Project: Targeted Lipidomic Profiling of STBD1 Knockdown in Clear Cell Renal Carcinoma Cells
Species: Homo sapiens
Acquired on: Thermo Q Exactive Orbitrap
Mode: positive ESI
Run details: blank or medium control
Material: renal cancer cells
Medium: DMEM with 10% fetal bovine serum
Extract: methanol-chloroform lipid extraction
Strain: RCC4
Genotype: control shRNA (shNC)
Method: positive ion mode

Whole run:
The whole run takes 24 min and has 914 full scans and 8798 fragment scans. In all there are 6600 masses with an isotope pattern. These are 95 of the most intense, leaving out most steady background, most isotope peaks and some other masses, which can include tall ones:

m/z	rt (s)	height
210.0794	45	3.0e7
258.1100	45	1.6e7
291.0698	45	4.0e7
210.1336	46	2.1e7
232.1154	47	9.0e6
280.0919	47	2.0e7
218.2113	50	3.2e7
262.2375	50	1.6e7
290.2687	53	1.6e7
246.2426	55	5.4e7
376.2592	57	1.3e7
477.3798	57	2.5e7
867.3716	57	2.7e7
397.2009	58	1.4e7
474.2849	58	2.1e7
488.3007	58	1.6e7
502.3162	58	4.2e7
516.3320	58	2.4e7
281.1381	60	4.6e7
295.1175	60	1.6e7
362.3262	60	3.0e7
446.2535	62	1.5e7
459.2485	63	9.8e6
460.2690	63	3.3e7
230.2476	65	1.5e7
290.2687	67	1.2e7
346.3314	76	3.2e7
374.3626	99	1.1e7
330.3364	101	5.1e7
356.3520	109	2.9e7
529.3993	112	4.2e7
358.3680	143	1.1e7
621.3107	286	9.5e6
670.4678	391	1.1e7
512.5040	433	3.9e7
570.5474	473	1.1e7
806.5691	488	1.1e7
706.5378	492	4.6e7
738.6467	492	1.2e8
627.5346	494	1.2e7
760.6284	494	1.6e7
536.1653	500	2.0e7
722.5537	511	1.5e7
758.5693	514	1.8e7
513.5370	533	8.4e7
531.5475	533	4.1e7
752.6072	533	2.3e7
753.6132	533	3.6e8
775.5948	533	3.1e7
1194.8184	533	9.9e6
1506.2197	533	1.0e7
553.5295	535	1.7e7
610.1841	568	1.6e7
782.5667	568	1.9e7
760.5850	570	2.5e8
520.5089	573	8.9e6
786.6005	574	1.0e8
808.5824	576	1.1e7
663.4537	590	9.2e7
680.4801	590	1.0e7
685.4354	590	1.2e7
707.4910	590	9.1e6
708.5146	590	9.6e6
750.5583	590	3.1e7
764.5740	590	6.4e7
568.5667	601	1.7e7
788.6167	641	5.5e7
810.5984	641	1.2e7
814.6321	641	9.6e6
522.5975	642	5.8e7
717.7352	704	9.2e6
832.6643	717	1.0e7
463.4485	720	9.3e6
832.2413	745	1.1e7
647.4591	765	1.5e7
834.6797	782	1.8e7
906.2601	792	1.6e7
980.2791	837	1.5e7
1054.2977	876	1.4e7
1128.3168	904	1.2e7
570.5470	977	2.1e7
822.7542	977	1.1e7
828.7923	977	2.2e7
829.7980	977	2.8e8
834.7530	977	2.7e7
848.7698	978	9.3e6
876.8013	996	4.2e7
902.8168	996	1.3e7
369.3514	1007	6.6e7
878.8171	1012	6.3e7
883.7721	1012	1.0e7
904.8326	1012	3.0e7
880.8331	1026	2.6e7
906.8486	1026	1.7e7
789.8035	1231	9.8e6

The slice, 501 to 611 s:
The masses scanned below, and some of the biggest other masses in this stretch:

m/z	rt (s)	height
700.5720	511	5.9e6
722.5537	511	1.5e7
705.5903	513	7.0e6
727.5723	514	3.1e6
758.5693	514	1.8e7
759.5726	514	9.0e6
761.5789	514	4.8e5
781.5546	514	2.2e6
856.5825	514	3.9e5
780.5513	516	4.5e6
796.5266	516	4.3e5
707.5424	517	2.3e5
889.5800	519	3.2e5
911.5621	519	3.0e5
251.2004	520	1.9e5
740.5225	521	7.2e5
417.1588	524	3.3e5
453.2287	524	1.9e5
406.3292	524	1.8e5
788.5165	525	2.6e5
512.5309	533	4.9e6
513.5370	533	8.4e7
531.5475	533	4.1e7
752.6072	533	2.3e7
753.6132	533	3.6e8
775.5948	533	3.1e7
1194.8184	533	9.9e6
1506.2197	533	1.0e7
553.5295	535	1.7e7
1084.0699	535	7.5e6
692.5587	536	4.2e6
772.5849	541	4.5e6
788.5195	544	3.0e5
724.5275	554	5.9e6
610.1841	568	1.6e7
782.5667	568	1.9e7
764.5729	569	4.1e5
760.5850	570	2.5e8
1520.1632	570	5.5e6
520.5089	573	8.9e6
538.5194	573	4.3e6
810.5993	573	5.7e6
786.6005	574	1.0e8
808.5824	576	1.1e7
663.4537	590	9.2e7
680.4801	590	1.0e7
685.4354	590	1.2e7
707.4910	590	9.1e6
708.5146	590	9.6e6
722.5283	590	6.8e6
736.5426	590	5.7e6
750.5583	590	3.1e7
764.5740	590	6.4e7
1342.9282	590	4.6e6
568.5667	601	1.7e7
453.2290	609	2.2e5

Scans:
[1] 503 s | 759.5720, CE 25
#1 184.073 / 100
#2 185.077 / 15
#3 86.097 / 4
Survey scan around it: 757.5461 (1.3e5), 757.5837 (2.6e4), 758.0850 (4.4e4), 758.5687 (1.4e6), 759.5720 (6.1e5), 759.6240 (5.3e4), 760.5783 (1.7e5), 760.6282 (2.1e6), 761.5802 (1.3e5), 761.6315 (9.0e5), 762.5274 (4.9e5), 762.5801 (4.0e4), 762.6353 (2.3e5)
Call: [M+H]+ of PC 34:2, C42H80NO8P. The selected precursor is its M+1 isotope peak. (p = 0.92)

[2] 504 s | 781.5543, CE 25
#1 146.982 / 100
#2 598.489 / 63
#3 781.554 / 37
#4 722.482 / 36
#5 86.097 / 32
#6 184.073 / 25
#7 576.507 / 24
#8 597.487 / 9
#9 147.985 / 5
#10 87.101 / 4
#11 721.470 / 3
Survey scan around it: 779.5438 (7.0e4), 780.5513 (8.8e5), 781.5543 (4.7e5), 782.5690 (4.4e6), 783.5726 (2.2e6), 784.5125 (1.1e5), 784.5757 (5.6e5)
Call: Ion formula probably C44H79NO8P+. The selected precursor is its M+1 isotope peak. (p = 0.85)

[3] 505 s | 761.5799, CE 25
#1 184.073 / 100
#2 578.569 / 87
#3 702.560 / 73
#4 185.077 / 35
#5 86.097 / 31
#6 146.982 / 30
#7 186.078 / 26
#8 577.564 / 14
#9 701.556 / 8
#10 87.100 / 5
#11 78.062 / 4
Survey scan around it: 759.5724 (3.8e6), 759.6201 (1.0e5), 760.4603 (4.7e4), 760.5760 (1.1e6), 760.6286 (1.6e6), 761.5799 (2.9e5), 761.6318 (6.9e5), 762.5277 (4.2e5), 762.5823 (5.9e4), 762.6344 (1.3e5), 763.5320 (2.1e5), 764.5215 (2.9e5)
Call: Ion formula probably C41H82N2O8P+. Another ion of the same compound would help confirm this. (p = 0.85) The spectrum may be mixed.
Peak assignments: 184.073 C5H15NO4P+; 86.097 C5H12N+

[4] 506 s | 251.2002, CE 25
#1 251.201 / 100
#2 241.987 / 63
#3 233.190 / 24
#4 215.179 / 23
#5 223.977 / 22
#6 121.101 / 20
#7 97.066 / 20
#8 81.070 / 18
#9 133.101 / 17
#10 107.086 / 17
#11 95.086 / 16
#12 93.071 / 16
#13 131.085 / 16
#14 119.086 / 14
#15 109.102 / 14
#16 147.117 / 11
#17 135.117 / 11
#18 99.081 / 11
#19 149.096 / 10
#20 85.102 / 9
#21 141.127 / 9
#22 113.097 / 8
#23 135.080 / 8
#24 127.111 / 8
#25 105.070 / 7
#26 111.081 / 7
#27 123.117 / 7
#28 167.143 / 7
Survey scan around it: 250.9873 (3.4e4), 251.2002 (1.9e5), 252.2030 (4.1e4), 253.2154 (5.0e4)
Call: The ion is C16H27O2+. (p = 0.91).
Peak assignments: 251.201 precursor; 233.190 C16H25O+ loss of H2O; 167.143 C11H19O+ loss of C5H8O; 149.096 C10H13O+; 147.117 C11H15+; 135.117 C10H15+; 135.080 C9H11O+; 133.101 C10H13+; 131.085 C10H11+; 123.117 C9H15+; 121.101 C9H13+; 119.086 C9H11+; 113.097 C7H13O+; 111.081 C7H11O+; 109.102 C8H13+; 107.086 C8H11+; 105.070 C8H9+; 99.081 C6H11O+; 97.066 C6H9O+; 95.086 C7H11+; 93.071 C7H9+; 85.102 C6H13+; 81.070 C6H9+

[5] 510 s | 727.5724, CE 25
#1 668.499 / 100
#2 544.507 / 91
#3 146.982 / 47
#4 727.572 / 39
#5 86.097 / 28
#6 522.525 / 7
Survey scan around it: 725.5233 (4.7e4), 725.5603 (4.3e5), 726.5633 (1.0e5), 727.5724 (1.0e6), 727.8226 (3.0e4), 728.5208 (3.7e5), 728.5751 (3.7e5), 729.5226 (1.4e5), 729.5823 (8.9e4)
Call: The ion is C39H81N2NaO6P+.

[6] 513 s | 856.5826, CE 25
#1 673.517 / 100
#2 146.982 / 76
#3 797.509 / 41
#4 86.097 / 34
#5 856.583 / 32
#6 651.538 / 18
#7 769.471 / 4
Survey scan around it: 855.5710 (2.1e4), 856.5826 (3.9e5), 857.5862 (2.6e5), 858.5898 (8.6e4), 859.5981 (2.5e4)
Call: A weak lead: PC 40:6, C48H84NO8P, [M+Na]+. (p = 0.60).
Peak assignments: 856.583 precursor; 673.517 C36H75NaO7P+; 651.538 C43H71O4+; 146.982 C2H5NaO4P+; 86.097 C5H12N+

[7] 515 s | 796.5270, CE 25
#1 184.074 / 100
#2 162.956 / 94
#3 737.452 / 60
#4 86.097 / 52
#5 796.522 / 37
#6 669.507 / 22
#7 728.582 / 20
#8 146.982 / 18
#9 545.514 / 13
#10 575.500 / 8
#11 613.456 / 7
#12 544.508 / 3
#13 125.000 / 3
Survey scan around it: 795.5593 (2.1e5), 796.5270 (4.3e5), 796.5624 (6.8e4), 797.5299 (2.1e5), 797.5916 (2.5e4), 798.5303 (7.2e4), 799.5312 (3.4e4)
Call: Ion formula probably C42H80KNO8P+. (p = 0.50).
Peak assignments: 796.522 precursor; 162.956 C2H5KO4P+; 86.097 C5H12N+

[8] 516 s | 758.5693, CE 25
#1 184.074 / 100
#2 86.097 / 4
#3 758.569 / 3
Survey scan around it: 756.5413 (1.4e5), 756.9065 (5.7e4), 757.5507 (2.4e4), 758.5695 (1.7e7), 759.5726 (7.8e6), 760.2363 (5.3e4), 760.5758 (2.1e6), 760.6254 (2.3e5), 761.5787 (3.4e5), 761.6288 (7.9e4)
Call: Comes out with scan 7, and together they fit one molecule, C42H80NO8P, as [M+K]+ there and [M+H]+ here. [M+H]+ of PC 34:2, C42H80NO8P. (p = 0.99).
Peak assignments: 758.569 precursor; 184.074 C5H15NO4P+; 86.097 C5H12N+

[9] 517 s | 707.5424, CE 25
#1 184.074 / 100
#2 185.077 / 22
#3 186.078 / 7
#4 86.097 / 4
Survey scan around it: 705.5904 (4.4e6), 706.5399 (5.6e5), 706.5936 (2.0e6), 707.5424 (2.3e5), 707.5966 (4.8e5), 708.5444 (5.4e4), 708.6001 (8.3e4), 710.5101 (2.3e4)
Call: Probably PC 30:0, C38H76NO8P, as [M+H]+. The selected precursor is its M+1 isotope peak. (p = 0.89) The spectrum may be mixed.

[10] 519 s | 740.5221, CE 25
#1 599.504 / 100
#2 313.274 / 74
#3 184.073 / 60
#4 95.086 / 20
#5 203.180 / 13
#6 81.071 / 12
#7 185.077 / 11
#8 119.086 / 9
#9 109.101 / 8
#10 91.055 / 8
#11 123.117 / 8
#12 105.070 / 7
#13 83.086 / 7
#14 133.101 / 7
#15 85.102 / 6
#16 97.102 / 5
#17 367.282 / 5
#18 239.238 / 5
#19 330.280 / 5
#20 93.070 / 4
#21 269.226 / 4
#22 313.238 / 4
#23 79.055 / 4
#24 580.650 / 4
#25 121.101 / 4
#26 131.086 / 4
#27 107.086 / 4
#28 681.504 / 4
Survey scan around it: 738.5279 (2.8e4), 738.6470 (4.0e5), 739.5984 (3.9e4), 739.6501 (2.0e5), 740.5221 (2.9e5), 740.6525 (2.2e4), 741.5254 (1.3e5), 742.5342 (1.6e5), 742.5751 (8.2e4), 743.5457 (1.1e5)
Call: The ion is C41H75NO8P+.

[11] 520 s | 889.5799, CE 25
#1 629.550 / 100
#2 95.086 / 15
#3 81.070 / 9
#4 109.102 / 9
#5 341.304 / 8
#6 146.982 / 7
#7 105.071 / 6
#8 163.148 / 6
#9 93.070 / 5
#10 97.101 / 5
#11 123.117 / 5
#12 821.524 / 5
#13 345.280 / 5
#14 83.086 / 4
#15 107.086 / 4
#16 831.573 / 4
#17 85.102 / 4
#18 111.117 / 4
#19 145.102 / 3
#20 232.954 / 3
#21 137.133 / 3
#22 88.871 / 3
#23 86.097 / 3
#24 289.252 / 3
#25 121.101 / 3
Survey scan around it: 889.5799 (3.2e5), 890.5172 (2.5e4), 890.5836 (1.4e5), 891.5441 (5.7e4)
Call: The ion is C47H86O13P+.

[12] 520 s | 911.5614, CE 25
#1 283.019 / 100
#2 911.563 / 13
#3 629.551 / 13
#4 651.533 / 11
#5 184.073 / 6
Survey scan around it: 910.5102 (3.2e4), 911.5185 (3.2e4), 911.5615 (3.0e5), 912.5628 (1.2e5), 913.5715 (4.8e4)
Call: The ion is C47H85NaO13P+.

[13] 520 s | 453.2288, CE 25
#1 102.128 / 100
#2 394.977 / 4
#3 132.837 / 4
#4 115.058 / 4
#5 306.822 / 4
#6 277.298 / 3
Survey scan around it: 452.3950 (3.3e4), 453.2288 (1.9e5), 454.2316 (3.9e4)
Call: Tentative formulas, best first: C28H29N4O2+, score 0.12. Fragments with one fitting formula: 102.128 C6H16N+.

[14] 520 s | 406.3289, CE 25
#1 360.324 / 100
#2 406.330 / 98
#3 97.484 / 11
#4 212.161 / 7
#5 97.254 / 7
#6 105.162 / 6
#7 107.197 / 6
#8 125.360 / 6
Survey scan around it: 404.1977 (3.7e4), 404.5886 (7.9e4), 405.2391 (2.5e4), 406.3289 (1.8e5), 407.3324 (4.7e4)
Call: Ion formula probably C23H45NNaO3+. A better scan would help confirm this.

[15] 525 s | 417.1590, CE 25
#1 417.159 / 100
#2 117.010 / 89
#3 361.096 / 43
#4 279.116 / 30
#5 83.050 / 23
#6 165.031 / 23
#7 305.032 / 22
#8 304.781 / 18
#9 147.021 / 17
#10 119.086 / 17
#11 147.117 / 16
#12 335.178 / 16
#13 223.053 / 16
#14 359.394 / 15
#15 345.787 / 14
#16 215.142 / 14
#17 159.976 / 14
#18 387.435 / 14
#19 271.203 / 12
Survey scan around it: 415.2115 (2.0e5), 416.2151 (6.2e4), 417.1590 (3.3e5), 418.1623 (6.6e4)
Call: Tentatively CC(C)(C)c1ccc(OP2OCC3(COP(O)OC3)CO2)c(C(C)(C)C)c1 (C19H30O6P2, [M+H]+). (p = 0.59).
Peak assignments: 417.159 precursor; 335.178 C19H28O3P+ loss of H3O3P; 279.116 C15H20O3P+; 223.053 C11H12O3P+; 147.117 C11H15+; 147.021 C5H8O3P+; 119.086 C9H11+; 83.050 C5H7O+
Candidates for C19H30O6P2 [M+H]+, with the chance of each: CC(C)(C)c1ccc(OP2OCC3(COP(O)OC3)CO2)c(C(C)(C)C)c1: 59%; none of these: 41%

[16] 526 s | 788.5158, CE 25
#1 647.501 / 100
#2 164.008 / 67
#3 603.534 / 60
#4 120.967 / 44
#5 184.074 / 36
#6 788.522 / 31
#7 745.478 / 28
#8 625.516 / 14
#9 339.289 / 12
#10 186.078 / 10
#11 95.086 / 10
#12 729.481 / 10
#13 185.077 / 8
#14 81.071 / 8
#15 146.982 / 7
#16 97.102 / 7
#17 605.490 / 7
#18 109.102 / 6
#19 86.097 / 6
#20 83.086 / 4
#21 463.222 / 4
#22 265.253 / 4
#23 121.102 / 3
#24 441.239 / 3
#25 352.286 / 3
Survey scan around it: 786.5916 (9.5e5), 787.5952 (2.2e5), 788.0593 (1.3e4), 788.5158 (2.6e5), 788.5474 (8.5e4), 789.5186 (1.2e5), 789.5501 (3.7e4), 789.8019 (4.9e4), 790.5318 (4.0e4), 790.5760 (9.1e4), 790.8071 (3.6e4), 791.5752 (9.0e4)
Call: Mass differences fit C2H8NO4P to 647.501. Fragments with one fitting formula: 109.102 C8H13+, 97.102 C7H13+, 95.086 C7H11+, 86.097 C5H12N+, 81.071 C6H9+.

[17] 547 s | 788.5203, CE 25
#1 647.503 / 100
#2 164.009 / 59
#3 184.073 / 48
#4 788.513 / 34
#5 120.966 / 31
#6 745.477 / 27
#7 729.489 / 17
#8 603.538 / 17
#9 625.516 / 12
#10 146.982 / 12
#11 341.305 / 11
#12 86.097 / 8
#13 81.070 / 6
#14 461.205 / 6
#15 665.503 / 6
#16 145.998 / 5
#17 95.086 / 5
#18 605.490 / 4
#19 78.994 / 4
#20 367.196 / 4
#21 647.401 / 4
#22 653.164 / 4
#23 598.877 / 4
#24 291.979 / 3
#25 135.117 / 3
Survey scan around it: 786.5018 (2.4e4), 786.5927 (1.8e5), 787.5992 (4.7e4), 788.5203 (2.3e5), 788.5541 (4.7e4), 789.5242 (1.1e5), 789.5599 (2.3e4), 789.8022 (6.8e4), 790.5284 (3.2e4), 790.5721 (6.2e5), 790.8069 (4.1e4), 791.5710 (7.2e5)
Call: Ion formula probably C43H76NNaO8P+.

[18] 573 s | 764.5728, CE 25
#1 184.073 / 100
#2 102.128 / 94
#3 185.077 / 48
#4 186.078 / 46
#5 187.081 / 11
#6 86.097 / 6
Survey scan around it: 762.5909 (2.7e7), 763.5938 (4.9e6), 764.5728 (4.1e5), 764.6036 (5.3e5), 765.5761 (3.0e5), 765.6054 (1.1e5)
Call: Fragments with one fitting formula: 102.128 C6H16N+, 86.097 C5H12N+. The spectrum may be mixed.

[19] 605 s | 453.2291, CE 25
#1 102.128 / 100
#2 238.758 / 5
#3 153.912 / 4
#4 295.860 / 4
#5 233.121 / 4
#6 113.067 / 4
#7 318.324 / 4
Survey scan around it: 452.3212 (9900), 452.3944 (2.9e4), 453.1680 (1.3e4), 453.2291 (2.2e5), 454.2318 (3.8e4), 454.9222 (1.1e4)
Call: Tentative formulas, best first: C28H29N4O2+, score 0.11. Fragments with one fitting formula: 102.128 C6H16N+.

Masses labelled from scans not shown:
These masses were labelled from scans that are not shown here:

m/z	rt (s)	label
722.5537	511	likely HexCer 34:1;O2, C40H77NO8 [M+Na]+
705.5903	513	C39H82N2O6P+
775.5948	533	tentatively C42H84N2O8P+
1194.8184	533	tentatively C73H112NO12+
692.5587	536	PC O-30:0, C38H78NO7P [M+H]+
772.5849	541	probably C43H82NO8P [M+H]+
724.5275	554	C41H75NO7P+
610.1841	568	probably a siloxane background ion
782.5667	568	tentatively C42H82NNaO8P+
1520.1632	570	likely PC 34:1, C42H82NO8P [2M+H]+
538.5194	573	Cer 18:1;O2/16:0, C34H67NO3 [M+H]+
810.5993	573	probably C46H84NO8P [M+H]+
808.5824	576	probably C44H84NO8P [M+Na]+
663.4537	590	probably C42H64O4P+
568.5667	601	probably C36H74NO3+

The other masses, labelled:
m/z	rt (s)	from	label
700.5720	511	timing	probably [M+H]+ of the molecule that gives 722.5537 (likely HexCer 34:1;O2)
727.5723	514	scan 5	probably C39H81N2NaO6P+
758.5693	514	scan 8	PC 34:2, C42H80NO8P [M+H]+
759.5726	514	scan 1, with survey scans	probably an isotope peak of 758.5693
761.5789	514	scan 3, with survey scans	probably an isotope peak of 758.5693, and not the ion that its scan alone suggests
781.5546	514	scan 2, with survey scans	probably an isotope peak of 780.5513
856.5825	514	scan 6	tentatively PC 40:6, C48H84NO8P [M+Na]+
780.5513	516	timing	probably [M+Na]+ of the molecule that gives 758.5693 (PC 34:2)
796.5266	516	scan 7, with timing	probably [M+K]+ of the molecule that gives 758.5693 (PC 34:2)
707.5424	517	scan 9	perhaps an isotope peak of C38H77NO8P+
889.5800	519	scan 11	probably C47H86O13P+
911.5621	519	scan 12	probably C47H85NaO13P+
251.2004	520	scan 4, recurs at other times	C16H27O2+ (perhaps background, or a peak's tail)
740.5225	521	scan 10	probably C41H75NO8P+
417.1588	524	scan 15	tentatively CC(C)(C)c1ccc(OP2OCC3(COP(O)OC3)CO2)c(C(C)(C)C)c1, C19H30O6P2 [M+H]+, usually a lab contaminant
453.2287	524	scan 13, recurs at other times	unassigned (perhaps background, or a peak's tail)
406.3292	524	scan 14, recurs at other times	tentatively C23H45NNaO3+ (perhaps background, or a peak's tail)
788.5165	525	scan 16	unassigned
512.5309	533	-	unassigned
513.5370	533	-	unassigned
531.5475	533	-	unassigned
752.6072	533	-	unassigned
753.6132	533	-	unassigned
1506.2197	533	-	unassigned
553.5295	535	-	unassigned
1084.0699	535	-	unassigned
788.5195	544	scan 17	tentatively C43H76NNaO8P+
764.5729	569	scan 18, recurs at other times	unassigned (perhaps background, or a peak's tail)
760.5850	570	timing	probably [M+H]+ of the molecule that gives 1520.1632 (likely PC 34:1)
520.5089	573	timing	probably [M+H-H2O]+ of the molecule that gives 538.5194 (Cer 18:1;O2/16:0)
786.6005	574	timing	probably [M+H]+ of the molecule that gives 808.5824 (C44H84NO8P)
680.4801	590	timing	probably [M+NH4]+ of the molecule that gives 663.4537 (C42H63O4P)
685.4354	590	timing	probably [M+Na]+ of the molecule that gives 663.4537 (C42H63O4P)
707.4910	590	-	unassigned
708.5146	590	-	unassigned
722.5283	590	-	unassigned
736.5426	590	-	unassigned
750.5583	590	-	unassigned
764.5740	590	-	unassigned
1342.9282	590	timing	probably [2M+NH4]+ of the molecule that gives 663.4537 (C42H63O4P)
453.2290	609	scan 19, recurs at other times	unassigned (perhaps background, or a peak's tail)

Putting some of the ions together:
- At 511 s, 2 masses probably come from one molecule, likely HexCer 34:1;O2 (C40H77NO8): 722.5537 [M+Na]+ and 700.5720 [M+H]+.
- At 514 s, 3 masses probably come from one molecule, PC 34:2 (C42H80NO8P): 758.5693 [M+H]+, 780.5513 [M+Na]+ and 796.5266 [M+K]+.
- At 570 s, 2 masses probably come from one molecule, likely PC 34:1 (C42H82NO8P): 1520.1632 [2M+H]+ and 760.5850 [M+H]+.
- At 573 s, 2 masses probably come from one molecule, Cer 18:1;O2/16:0 (C34H67NO3): 538.5194 [M+H]+ and 520.5089 [M+H-H2O]+.
- At 576 s, 2 masses probably come from one molecule, C44H84NO8P: 808.5824 [M+Na]+ and 786.6005 [M+H]+.
- At 590 s, 4 masses probably come from one molecule, C42H63O4P: 663.4537 [M+H]+, 685.4354 [M+Na]+, 680.4801 [M+NH4]+ and 1342.9282 [2M+NH4]+.